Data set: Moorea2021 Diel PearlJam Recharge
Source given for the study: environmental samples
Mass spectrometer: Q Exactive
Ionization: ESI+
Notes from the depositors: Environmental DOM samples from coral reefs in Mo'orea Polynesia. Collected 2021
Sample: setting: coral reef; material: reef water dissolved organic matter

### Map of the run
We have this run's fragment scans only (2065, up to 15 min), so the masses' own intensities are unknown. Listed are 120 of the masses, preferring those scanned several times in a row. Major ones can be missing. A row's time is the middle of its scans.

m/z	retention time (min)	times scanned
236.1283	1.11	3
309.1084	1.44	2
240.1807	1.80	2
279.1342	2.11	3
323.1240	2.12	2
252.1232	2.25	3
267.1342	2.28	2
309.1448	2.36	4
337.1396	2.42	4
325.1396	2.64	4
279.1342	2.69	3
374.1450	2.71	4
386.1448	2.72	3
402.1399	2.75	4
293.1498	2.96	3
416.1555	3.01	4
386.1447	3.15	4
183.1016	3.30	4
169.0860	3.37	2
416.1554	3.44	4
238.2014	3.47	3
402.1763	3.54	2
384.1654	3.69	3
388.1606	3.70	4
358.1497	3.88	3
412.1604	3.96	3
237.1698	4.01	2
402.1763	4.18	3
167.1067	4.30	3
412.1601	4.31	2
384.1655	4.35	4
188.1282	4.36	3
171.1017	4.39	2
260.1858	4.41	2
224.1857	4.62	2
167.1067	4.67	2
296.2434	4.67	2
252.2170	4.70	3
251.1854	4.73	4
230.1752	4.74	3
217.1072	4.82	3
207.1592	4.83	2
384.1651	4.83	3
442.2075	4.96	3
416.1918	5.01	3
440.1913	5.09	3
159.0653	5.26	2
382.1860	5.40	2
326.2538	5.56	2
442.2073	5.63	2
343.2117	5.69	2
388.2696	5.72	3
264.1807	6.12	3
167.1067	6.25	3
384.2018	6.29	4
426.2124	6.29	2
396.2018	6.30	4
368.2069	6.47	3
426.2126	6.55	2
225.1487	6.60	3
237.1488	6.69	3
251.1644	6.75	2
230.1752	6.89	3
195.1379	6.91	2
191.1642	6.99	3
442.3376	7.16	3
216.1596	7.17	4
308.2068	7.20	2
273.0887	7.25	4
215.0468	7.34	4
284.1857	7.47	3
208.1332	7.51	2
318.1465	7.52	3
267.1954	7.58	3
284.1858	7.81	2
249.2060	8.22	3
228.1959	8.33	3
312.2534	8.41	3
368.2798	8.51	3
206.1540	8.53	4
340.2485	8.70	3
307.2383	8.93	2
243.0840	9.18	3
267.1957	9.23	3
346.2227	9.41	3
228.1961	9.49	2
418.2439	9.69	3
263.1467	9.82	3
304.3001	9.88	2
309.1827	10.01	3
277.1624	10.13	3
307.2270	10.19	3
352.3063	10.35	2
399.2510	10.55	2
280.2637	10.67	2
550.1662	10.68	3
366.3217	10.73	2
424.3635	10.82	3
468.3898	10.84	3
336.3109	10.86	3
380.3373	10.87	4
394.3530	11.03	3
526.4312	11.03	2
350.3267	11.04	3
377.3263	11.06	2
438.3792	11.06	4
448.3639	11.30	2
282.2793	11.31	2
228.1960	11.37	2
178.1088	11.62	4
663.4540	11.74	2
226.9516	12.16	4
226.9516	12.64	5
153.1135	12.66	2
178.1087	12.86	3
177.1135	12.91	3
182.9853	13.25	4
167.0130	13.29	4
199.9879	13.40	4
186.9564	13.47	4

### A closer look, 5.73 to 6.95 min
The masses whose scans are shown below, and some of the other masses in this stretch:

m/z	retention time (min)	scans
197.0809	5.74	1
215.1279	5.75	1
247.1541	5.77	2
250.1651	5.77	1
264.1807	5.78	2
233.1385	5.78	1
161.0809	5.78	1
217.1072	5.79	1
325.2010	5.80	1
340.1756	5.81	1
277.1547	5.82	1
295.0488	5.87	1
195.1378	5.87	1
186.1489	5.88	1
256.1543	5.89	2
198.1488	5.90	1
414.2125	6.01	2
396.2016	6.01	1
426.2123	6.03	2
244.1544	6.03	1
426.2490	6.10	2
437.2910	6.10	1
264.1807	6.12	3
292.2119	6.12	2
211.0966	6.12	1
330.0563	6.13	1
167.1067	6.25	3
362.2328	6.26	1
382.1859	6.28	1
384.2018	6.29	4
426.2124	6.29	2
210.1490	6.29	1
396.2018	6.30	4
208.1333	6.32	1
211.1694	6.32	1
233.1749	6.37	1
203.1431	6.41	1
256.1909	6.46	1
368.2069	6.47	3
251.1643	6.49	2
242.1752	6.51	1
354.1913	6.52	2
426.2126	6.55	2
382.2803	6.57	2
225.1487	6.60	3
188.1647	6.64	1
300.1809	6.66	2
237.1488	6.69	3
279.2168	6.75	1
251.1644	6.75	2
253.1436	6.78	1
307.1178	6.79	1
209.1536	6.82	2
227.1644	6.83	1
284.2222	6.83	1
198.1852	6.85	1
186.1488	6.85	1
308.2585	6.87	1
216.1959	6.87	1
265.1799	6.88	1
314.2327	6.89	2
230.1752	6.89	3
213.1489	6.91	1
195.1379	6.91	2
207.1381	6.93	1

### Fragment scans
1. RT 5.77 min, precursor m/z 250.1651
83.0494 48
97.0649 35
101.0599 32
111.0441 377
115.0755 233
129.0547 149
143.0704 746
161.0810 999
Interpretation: C11H24NO5+; most likely C11H20O5 as [M+NH4]+. No structure assigned.
Peaks: m/z 161.0810 C7H13O4+ (C4H11NO lost) | m/z 129.0547 C6H9O3+ | m/z 115.0755 C6H11O2+ | m/z 111.0441 C6H7O2+ | m/z 83.0494 C5H7O+
Possible structures for C11H20O5 [M+NH4]+ (probability): 0.11 7-(4-hydroxybutoxy)-7-oxoheptanoic acid, O=C(O)CCCCCC(=O)OCCCCO | 0.08 6-O-(4-hydroxybutyl) 1-O-methyl hexanedioate, COC(=O)CCCCC(=O)OCCCCO | 0.81 something else

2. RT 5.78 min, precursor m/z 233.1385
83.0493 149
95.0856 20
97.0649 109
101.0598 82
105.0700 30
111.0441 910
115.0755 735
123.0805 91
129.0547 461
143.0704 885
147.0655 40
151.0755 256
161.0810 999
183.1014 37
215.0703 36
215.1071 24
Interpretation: Appears at about the same time as scan 1, and the two masses fit one molecule, C11H20O5, as [M+NH4]+ there and [M+H]+ here. The ion is then C11H21O5+.
Peaks: m/z 161.0810 C7H13O4+ (C4H8O lost) | m/z 151.0755 C9H11O2+ | m/z 143.0704 C7H11O3+ (C4H10O2 lost) | m/z 129.0547 C6H9O3+ | m/z 123.0805 C8H11O+ | m/z 115.0755 C6H11O2+ | m/z 111.0441 C6H7O2+ | m/z 101.0598 C5H9O2+ | m/z 97.0649 C6H9O+ | m/z 83.0493 C5H7O+
Possible structures for C11H20O5 [M+H]+ (probability): 0.15 6-O-(4-hydroxybutyl) 1-O-methyl hexanedioate, COC(=O)CCCCC(=O)OCCCCO | 0.09 7-(4-hydroxybutoxy)-7-oxoheptanoic acid, O=C(O)CCCCCC(=O)OCCCCO | 0.04 7-(3-hydroxybutoxy)-7-oxoheptanoic acid, CC(O)CCOC(=O)CCCCCC(=O)O | 0.72 something else

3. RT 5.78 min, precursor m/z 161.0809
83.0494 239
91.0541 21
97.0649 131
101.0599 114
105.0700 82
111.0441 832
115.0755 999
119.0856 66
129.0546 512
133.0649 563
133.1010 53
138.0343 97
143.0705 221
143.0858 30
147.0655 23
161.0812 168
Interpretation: The ion is C7H13O4+.
Peaks: m/z 161.0812 C7H13O4+ precursor | m/z 143.0705 C7H11O3+ (H2O lost) | m/z 129.0546 C6H9O3+ (CH4O lost) | m/z 115.0755 C6H11O2+ (CH2O2 lost) | m/z 111.0441 C6H7O2+ | m/z 101.0599 C5H9O2+ (C2H4O2 lost) | m/z 97.0649 C6H9O+ (CH2O2 + H2O lost) | m/z 83.0494 C5H7O+ (C2H6O3 lost)

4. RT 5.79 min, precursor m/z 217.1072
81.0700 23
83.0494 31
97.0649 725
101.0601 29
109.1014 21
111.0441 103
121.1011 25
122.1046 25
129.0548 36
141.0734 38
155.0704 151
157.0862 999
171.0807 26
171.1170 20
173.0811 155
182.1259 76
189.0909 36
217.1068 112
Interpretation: The ion is C10H17O5+.
Peaks: m/z 217.1068 C10H17O5+ precursor | m/z 173.0811 C8H13O4+ (C2H4O lost) | m/z 157.0862 C8H13O3+ (C2H4O2 lost) | m/z 155.0704 C8H11O3+ (C2H6O2 lost) | m/z 111.0441 C6H7O2+ | m/z 97.0649 C6H9O+

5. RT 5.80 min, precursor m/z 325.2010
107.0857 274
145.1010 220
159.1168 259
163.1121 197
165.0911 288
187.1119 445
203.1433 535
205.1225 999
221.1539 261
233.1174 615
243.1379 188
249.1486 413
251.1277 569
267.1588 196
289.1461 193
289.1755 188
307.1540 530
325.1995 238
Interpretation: The ion is C18H29O5+.
Peaks: m/z 325.1995 C18H29O5+ precursor | m/z 267.1588 C15H23O4+ (C3H6O lost) | m/z 251.1277 C14H19O4+ (C4H10O lost) | m/z 249.1486 C15H21O3+ (C3H8O2 lost) | m/z 243.1379 C16H19O2+ | m/z 221.1539 C14H21O2+ | m/z 205.1225 C13H17O2+ | m/z 203.1433 C14H19O+ | m/z 165.0911 C10H13O2+ | m/z 163.1121 C11H15O+ | m/z 159.1168 C12H15+ | m/z 145.1010 C11H13+ | m/z 107.0857 C8H11+

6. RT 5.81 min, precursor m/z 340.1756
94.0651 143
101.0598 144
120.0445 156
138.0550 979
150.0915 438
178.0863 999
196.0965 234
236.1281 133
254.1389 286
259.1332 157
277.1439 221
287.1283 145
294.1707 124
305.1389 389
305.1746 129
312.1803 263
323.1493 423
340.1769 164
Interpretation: The ion is C17H26NO6+.
Peaks: m/z 340.1769 C17H26NO6+ precursor | m/z 323.1493 C17H23O6+ (NH3 lost) | m/z 312.1803 C16H26NO5+ (CO lost) | m/z 305.1389 C17H21O5+ (H2O + NH3 lost) | m/z 294.1707 C16H24NO4+ (CH2O2 lost) | m/z 287.1283 C17H19O4+ (2 H2O + NH3 lost) | m/z 277.1439 C16H21O4+ (CH5NO2 lost) | m/z 259.1332 C16H19O3+ | m/z 254.1389 C13H20NO4+ (C4H6O2 lost) | m/z 236.1281 C13H18NO3+ | m/z 196.0965 C10H14NO3+ | m/z 178.0863 C10H12NO2+ | m/z 150.0915 C9H12NO+ | m/z 101.0598 C5H9O2+

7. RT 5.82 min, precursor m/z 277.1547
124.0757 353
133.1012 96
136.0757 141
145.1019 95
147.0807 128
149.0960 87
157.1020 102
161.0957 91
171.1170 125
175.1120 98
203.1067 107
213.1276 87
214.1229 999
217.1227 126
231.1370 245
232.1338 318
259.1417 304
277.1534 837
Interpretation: The ion is C15H21N2O3+.
Peaks: m/z 277.1534 C15H21N2O3+ precursor | m/z 232.1338 C14H18NO2+ (CH3NO lost) | m/z 217.1227 C14H17O2+ (CH4N2O lost) | m/z 214.1229 C14H16NO+ (CH5NO2 lost) | m/z 203.1067 C13H15O2+ (C2H6N2O lost) | m/z 175.1120 C12H15O+ | m/z 171.1170 C13H15+ | m/z 161.0957 C11H13O+ | m/z 157.1020 C12H13+ | m/z 149.0960 C10H13O+ | m/z 147.0807 C10H11O+ | m/z 145.1019 C11H13+ | m/z 136.0757 C8H10NO+ | m/z 133.1012 C10H13+ | m/z 124.0757 C7H10NO+

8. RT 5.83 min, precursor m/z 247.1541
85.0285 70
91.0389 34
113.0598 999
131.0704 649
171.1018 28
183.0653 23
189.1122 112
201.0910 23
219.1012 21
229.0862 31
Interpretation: C12H23O5+; most likely C12H22O5 as [M+H]+. No structure assigned.
Peaks: m/z 189.1122 C9H17O4+ (C3H6O lost) | m/z 131.0704 C6H11O3+ | m/z 113.0598 C6H9O2+ | m/z 85.0285 C4H5O2+

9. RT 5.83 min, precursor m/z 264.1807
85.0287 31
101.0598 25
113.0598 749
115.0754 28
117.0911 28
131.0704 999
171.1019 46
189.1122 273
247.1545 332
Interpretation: Comes out with scan 8, and together they fit one molecule, C12H22O5, as [M+H]+ there and [M+NH4]+ here. The ion is then C12H26NO5+.
Peaks: m/z 247.1545 C12H23O5+ (NH3 lost) | m/z 189.1122 C9H17O4+ (C3H9NO lost) | m/z 171.1019 C9H15O3+ | m/z 131.0704 C6H11O3+ | m/z 113.0598 C6H9O2+

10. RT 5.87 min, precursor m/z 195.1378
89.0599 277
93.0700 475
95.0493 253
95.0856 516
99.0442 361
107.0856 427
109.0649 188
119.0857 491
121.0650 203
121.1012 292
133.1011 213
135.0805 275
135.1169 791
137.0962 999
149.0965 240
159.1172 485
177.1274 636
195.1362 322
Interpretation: The ion is C12H19O2+.
Peaks: m/z 195.1362 C12H19O2+ precursor | m/z 177.1274 C12H17O+ (H2O lost) | m/z 159.1172 C12H15+ (2 H2O lost) | m/z 149.0965 C10H13O+ (C2H6O lost) | m/z 137.0962 C9H13O+ (C3H6O lost) | m/z 135.1169 C10H15+ (C2H4O2 lost) | m/z 135.0805 C9H11O+ (C3H8O lost) | m/z 133.1011 C10H13+ (C2H6O2 lost) | m/z 121.1012 C9H13+ (C3H6O2 lost) | m/z 121.0650 C8H9O+ (C4H10O lost) | m/z 119.0857 C9H11+ (C3H8O2 lost) | m/z 109.0649 C7H9O+ (C5H10O lost) | m/z 107.0856 C8H11+ (C4H8O2 lost) | m/z 99.0442 C5H7O2+ (C7H12 lost) | m/z 95.0856 C7H11+ | m/z 95.0493 C6H7O+ | m/z 93.0700 C7H9+

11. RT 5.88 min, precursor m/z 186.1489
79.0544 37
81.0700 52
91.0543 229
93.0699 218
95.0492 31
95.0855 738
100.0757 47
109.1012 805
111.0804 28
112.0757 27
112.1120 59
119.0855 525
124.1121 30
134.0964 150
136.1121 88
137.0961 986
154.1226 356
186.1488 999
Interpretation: The ion is C10H20NO2+.
Peaks: m/z 186.1488 C10H20NO2+ precursor | m/z 154.1226 C9H16NO+ (CH4O lost) | m/z 137.0961 C9H13O+ | m/z 136.1121 C9H14N+ | m/z 134.0964 C9H12N+ | m/z 119.0855 C9H11+ | m/z 112.1120 C7H14N+ (C3H6O2 lost) | m/z 109.1012 C8H13+ (C2H7NO2 lost) | m/z 100.0757 C5H10NO+ (C5H10O lost) | m/z 95.0855 C7H11+ (C3H9NO2 lost) | m/z 93.0699 C7H9+ | m/z 91.0543 C7H7+ | m/z 81.0700 C6H9+

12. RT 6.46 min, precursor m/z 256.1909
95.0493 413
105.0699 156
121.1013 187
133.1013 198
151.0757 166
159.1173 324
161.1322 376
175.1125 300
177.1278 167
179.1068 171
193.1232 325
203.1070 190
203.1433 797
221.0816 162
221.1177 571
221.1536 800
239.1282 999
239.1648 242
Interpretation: C14H26NO3+; most likely C14H22O3 as [M+NH4]+. No structure assigned.
Peaks: m/z 239.1648 C14H23O3+ (NH3 lost) | m/z 221.1536 C14H21O2+ (H2O + NH3 lost) | m/z 203.1433 C14H19O+ (2 H2O + NH3 lost) | m/z 193.1232 C12H17O2+ | m/z 179.1068 C11H15O2+ | m/z 177.1278 C12H17O+ | m/z 175.1125 C12H15O+ | m/z 161.1322 C12H17+ | m/z 159.1173 C12H15+ | m/z 133.1013 C10H13+ | m/z 121.1013 C9H13+ | m/z 105.0699 C8H9+ | m/z 95.0493 C6H7O+

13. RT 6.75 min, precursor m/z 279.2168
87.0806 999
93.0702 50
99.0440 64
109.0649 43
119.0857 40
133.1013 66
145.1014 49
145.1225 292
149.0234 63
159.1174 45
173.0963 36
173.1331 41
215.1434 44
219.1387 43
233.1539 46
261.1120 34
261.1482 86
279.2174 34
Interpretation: C14H31O5+; most likely C14H30O5 as [M+H]+. No structure assigned.
Peaks: m/z 279.2174 C14H31O5+ precursor | m/z 145.1225 C8H17O2+ | m/z 145.1014 C11H13+ | m/z 133.1013 C10H13+ | m/z 119.0857 C9H11+ | m/z 109.0649 C7H9O+ | m/z 99.0440 C5H7O2+ | m/z 93.0702 C7H9+ | m/z 87.0806 C5H11O+
Possible structures for C14H30O5 [M+H]+ (probability): 0.37 CCOCC(C)OCC(C)OCC(C)OCC(C)O | 0.11 2-[2-[2-(2-ethoxypropoxy)propoxy]propoxy]propan-1-ol, CCOC(C)COC(C)COC(C)COC(C)CO | 0.52 something else

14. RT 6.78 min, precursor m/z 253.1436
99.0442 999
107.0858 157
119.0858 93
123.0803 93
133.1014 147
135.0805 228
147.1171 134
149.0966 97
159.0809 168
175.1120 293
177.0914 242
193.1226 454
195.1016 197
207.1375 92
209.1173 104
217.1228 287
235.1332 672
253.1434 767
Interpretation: C14H21O4+; most likely C14H20O4 as [M+H]+. No structure assigned.
Peaks: m/z 253.1434 C14H21O4+ precursor | m/z 235.1332 C14H19O3+ (H2O lost) | m/z 217.1228 C14H17O2+ (2 H2O lost) | m/z 209.1173 C12H17O3+ (C2H4O lost) | m/z 207.1375 C13H19O2+ (CH2O2 lost) | m/z 195.1016 C11H15O3+ (C3H6O lost) | m/z 193.1226 C12H17O2+ (C2H4O2 lost) | m/z 177.0914 C11H13O2+ (C3H8O2 lost) | m/z 175.1120 C12H15O+ (C2H6O3 lost) | m/z 159.0809 C11H11O+ | m/z 149.0966 C10H13O+ | m/z 147.1171 C11H15+ | m/z 135.0805 C9H11O+ | m/z 133.1014 C10H13+ | m/z 123.0803 C8H11O+ | m/z 119.0858 C9H11+ | m/z 107.0858 C8H11+ | m/z 99.0442 C5H7O2+

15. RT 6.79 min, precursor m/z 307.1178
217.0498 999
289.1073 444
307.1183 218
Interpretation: C16H19O6+; most likely C16H18O6 as [M+H]+. No structure assigned.
Peaks: m/z 307.1183 C16H19O6+ precursor | m/z 289.1073 C16H17O5+ (H2O lost) | m/z 217.0498 C12H9O4+ (C4H10O2 lost)

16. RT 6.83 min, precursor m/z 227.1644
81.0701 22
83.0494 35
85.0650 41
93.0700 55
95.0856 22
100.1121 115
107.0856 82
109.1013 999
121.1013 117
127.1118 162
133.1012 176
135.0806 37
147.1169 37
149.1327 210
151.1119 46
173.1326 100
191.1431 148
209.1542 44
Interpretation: C13H23O3+; most likely C13H22O3 as [M+H]+. No structure assigned.
Peaks: m/z 209.1542 C13H21O2+ (H2O lost) | m/z 191.1431 C13H19O+ (2 H2O lost) | m/z 173.1326 C13H17+ (3 H2O lost) | m/z 151.1119 C10H15O+ (C3H8O2 lost) | m/z 149.1327 C11H17+ (C2H6O3 lost) | m/z 133.1012 C10H13+ | m/z 127.1118 C8H15O+ | m/z 121.1013 C9H13+ | m/z 109.1013 C8H13+ | m/z 107.0856 C8H11+ | m/z 93.0700 C7H9+ | m/z 85.0650 C5H9O+

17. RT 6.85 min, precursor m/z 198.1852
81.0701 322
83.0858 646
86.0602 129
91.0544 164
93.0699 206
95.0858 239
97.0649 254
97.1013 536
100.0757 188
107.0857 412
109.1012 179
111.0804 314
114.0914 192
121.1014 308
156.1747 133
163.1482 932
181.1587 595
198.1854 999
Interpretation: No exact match. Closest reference: 3-hydroxylauric acid, CCCCCCCCCC(O)CC(=O)O ([M+H-H2O]+ 199.1693), shifted by -0.9840 (+HN -O). That gives C12H24NO+. Reads as O replaced by NH (such as acid to amide).
Peaks: m/z 198.1854 C12H24NO+ precursor | m/z 181.1587 C12H21O+ (NH3 lost) | m/z 163.1482 C12H19+ (H2O + NH3 lost) | m/z 121.1014 C9H13+ | m/z 114.0914 C6H12NO+ (C6H12 lost) | m/z 111.0804 C7H11O+ (C5H13N lost) | m/z 109.1012 C8H13+ (C4H11NO lost) | m/z 107.0857 C8H11+ | m/z 100.0757 C5H10NO+ (C7H14 lost) | m/z 97.1013 C7H13+ | m/z 97.0649 C6H9O+ | m/z 95.0858 C7H11+ | m/z 93.0699 C7H9+ | m/z 86.0602 C4H8NO+ | m/z 83.0858 C6H11+ | m/z 81.0701 C6H9+

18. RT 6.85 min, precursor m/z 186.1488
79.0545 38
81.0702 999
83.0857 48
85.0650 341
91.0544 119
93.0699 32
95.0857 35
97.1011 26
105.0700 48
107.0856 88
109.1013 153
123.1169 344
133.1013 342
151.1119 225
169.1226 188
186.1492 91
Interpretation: The ion is C10H20NO2+.
Peaks: m/z 186.1492 C10H20NO2+ precursor | m/z 169.1226 C10H17O2+ (NH3 lost) | m/z 151.1119 C10H15O+ (H2O + NH3 lost) | m/z 133.1013 C10H13+ (2 H2O + NH3 lost) | m/z 123.1169 C9H15+ (CH5NO2 lost) | m/z 109.1013 C8H13+ (C2H7NO2 lost) | m/z 107.0856 C8H11+ | m/z 105.0700 C8H9+ | m/z 91.0544 C7H7+ | m/z 85.0650 C5H9O+ | m/z 83.0857 C6H11+ | m/z 81.0702 C6H9+

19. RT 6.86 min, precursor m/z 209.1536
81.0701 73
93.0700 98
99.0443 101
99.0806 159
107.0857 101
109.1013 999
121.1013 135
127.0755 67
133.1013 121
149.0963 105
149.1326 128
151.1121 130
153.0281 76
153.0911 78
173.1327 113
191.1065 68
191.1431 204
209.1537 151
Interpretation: The ion is C13H21O2+.
Peaks: m/z 209.1537 C13H21O2+ precursor | m/z 191.1431 C13H19O+ (H2O lost) | m/z 173.1327 C13H17+ (2 H2O lost) | m/z 153.0911 C9H13O2+ (C4H8 lost) | m/z 151.1121 C10H15O+ (C3H6O lost) | m/z 149.1326 C11H17+ (C2H4O2 lost) | m/z 149.0963 C10H13O+ (C3H8O lost) | m/z 133.1013 C10H13+ (C3H8O2 lost) | m/z 127.0755 C7H11O2+ (C6H10 lost) | m/z 121.1013 C9H13+ (C4H8O2 lost) | m/z 109.1013 C8H13+ | m/z 107.0857 C8H11+ | m/z 99.0806 C6H11O+ | m/z 99.0443 C5H7O2+ | m/z 93.0700 C7H9+ | m/z 81.0701 C6H9+

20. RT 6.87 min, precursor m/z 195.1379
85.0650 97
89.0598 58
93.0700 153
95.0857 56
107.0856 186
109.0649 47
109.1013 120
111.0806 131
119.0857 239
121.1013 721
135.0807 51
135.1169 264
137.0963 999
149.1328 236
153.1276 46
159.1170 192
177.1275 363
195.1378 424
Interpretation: The ion is C12H19O2+.
Peaks: m/z 195.1378 C12H19O2+ precursor | m/z 177.1275 C12H17O+ (H2O lost) | m/z 159.1170 C12H15+ (2 H2O lost) | m/z 153.1276 C10H17O+ (C2H2O lost) | m/z 149.1328 C11H17+ (CH2O2 lost) | m/z 137.0963 C9H13O+ (C3H6O lost) | m/z 135.1169 C10H15+ (C2H4O2 lost) | m/z 135.0807 C9H11O+ (C3H8O lost) | m/z 121.1013 C9H13+ (C3H6O2 lost) | m/z 119.0857 C9H11+ (C3H8O2 lost) | m/z 111.0806 C7H11O+ (C5H8O lost) | m/z 109.1013 C8H13+ (C4H6O2 lost) | m/z 109.0649 C7H9O+ (C5H10O lost) | m/z 107.0856 C8H11+ (C4H8O2 lost) | m/z 95.0857 C7H11+ | m/z 93.0700 C7H9+ | m/z 85.0650 C5H9O+

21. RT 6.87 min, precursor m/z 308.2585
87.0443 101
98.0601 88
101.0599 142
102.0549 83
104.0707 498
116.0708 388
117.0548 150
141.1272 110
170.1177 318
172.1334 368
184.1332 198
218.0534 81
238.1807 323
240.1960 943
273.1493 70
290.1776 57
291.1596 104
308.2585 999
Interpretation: The ion is C19H34NO2+.
Peaks: m/z 308.2585 C19H34NO2+ precursor | m/z 240.1960 C14H26NO2+ (C5H8 lost) | m/z 238.1807 C14H24NO2+ (C5H10 lost) | m/z 184.1332 C10H18NO2+ | m/z 172.1334 C9H18NO2+ | m/z 170.1177 C9H16NO2+ | m/z 141.1272 C9H17O+ | m/z 116.0708 C5H10NO2+ | m/z 104.0707 C4H10NO2+ | m/z 102.0549 C4H8NO2+ | m/z 101.0599 C5H9O2+ | m/z 98.0601 C5H8NO+ | m/z 87.0443 C4H7O2+

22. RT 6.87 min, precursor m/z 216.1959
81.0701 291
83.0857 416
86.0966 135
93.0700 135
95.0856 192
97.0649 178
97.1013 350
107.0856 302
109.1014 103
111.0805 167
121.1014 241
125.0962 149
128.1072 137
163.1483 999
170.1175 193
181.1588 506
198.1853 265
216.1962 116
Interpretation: The ion is C12H26NO2+.
Peaks: m/z 216.1962 C12H26NO2+ precursor | m/z 198.1853 C12H24NO+ (H2O lost) | m/z 181.1588 C12H21O+ (H2O + NH3 lost) | m/z 163.1483 C12H19+ (2 H2O + NH3 lost) | m/z 128.1072 C7H14NO+ (C5H12O lost) | m/z 121.1014 C9H13+ | m/z 111.0805 C7H11O+ | m/z 109.1014 C8H13+ | m/z 107.0856 C8H11+ | m/z 97.1013 C7H13+ | m/z 97.0649 C6H9O+ | m/z 95.0856 C7H11+ | m/z 93.0700 C7H9+ | m/z 86.0966 C5H12N+ | m/z 83.0857 C6H11+ | m/z 81.0701 C6H9+

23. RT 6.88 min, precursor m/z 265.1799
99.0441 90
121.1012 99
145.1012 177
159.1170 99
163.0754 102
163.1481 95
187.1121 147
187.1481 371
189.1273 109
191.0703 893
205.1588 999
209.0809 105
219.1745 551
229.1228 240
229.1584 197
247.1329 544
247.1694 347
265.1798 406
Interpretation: The ion is C16H25O3+.
Peaks: m/z 265.1798 C16H25O3+ precursor | m/z 247.1694 C16H23O2+ (H2O lost) | m/z 229.1584 C16H21O+ (2 H2O lost) | m/z 219.1745 C15H23O+ (CH2O2 lost) | m/z 205.1588 C14H21O+ (C2H4O2 lost) | m/z 189.1273 C13H17O+ (C3H8O2 lost) | m/z 187.1481 C14H19+ (C2H6O3 lost) | m/z 187.1121 C13H15O+ | m/z 163.1481 C12H19+ | m/z 163.0754 C10H11O2+ | m/z 159.1170 C12H15+ | m/z 145.1012 C11H13+ | m/z 121.1012 C9H13+ | m/z 99.0441 C5H7O2+

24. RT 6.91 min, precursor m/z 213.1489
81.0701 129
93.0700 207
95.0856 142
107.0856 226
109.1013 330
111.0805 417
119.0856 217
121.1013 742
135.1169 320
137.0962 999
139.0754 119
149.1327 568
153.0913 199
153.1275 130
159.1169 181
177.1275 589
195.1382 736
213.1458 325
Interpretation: C12H21O3+; most likely C12H20O3 as [M+H]+. No structure assigned.
Peaks: m/z 195.1382 C12H19O2+ (H2O lost) | m/z 177.1275 C12H17O+ (2 H2O lost) | m/z 159.1169 C12H15+ (3 H2O lost) | m/z 153.1275 C10H17O+ (C2H4O2 lost) | m/z 153.0913 C9H13O2+ (C3H8O lost) | m/z 149.1327 C11H17+ (CH2O2 + H2O lost) | m/z 139.0754 C8H11O2+ (C4H10O lost) | m/z 137.0962 C9H13O+ (C3H8O2 lost) | m/z 135.1169 C10H15+ (C2H6O3 lost) | m/z 121.1013 C9H13+ (C3H8O3 lost) | m/z 119.0856 C9H11+ | m/z 111.0805 C7H11O+ | m/z 109.1013 C8H13+ | m/z 107.0856 C8H11+ | m/z 95.0856 C7H11+ | m/z 93.0700 C7H9+ | m/z 81.0701 C6H9+

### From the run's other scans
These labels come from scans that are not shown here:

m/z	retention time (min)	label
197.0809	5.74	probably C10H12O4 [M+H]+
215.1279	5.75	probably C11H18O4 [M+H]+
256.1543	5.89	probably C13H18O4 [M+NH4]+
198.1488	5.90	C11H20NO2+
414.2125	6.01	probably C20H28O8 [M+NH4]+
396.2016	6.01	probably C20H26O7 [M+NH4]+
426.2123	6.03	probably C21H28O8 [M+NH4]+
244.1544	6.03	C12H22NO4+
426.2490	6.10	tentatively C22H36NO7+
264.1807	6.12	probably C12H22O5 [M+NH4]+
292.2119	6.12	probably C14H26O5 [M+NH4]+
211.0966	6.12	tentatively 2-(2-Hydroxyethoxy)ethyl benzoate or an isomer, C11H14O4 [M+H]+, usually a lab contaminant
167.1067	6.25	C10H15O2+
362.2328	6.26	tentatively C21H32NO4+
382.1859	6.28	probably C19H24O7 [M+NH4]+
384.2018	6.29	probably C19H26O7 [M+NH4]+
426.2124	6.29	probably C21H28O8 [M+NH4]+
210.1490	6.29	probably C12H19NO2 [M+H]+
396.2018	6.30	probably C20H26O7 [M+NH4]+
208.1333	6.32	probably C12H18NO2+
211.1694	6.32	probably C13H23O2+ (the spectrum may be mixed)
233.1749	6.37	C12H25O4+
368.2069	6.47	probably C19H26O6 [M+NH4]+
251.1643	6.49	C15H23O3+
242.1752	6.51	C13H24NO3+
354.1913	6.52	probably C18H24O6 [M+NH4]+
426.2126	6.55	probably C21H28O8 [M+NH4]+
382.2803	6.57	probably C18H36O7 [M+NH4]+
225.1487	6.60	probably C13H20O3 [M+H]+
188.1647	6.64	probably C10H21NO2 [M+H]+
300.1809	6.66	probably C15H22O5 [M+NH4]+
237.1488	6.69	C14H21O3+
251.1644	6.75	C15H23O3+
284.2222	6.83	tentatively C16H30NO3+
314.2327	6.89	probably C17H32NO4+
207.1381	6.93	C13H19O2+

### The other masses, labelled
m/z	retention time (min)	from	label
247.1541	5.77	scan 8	probably C12H22O5 [M+H]+
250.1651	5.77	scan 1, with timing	probably [M+NH4]+ of the molecule that gives 233.1385 (C11H20O5)
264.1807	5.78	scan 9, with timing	probably [M+NH4]+ of the molecule that gives 247.1541 (C12H22O5)
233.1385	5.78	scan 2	probably C11H20O5 [M+H]+
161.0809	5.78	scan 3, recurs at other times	C7H13O4+ (perhaps background, or a peak's tail)
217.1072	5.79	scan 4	C10H17O5+
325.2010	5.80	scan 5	C18H29O5+
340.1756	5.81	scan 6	C17H26NO6+
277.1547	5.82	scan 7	C15H21N2O3+
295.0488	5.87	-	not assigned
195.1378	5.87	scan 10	C12H19O2+
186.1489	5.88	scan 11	C10H20NO2+
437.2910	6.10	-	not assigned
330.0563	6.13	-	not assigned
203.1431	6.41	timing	probably [M+H-2H2O]+ of the molecule that gives 256.1909 (C14H22O3)
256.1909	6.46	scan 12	probably C14H22O3 [M+NH4]+
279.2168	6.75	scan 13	probably C14H30O5 [M+H]+
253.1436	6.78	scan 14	probably C14H20O4 [M+H]+
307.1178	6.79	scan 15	probably C16H18O6 [M+H]+
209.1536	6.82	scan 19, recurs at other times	C13H21O2+ (perhaps background, or a peak's tail)
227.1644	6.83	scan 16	probably C13H22O3 [M+H]+
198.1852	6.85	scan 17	C12H24NO+
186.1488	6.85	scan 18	C10H20NO2+
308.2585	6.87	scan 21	C19H34NO2+
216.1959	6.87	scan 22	C12H26NO2+
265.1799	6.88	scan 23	C16H25O3+
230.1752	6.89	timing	probably [M+NH4]+ of the molecule that gives 213.1489 (C12H20O3)
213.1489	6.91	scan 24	probably C12H20O3 [M+H]+
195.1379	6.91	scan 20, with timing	probably [M+H-H2O]+ of the molecule that gives 213.1489 (C12H20O3)

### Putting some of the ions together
- At 5.77 min, 2 masses probably come from one molecule, C12H22O5: 247.1541 [M+H]+ and 264.1807 [M+NH4]+.
- At 5.78 min, 2 masses probably come from one molecule, C11H20O5: 233.1385 [M+H]+ and 250.1651 [M+NH4]+.
- At 6.46 min, 2 masses probably come from one molecule, C14H22O3: 256.1909 [M+NH4]+ and 203.1431 [M+H-2H2O]+.
- At 6.91 min, 3 masses probably come from one molecule, C12H20O3: 213.1489 [M+H]+, 230.1752 [M+NH4]+ and 195.1379 [M+H-H2O]+.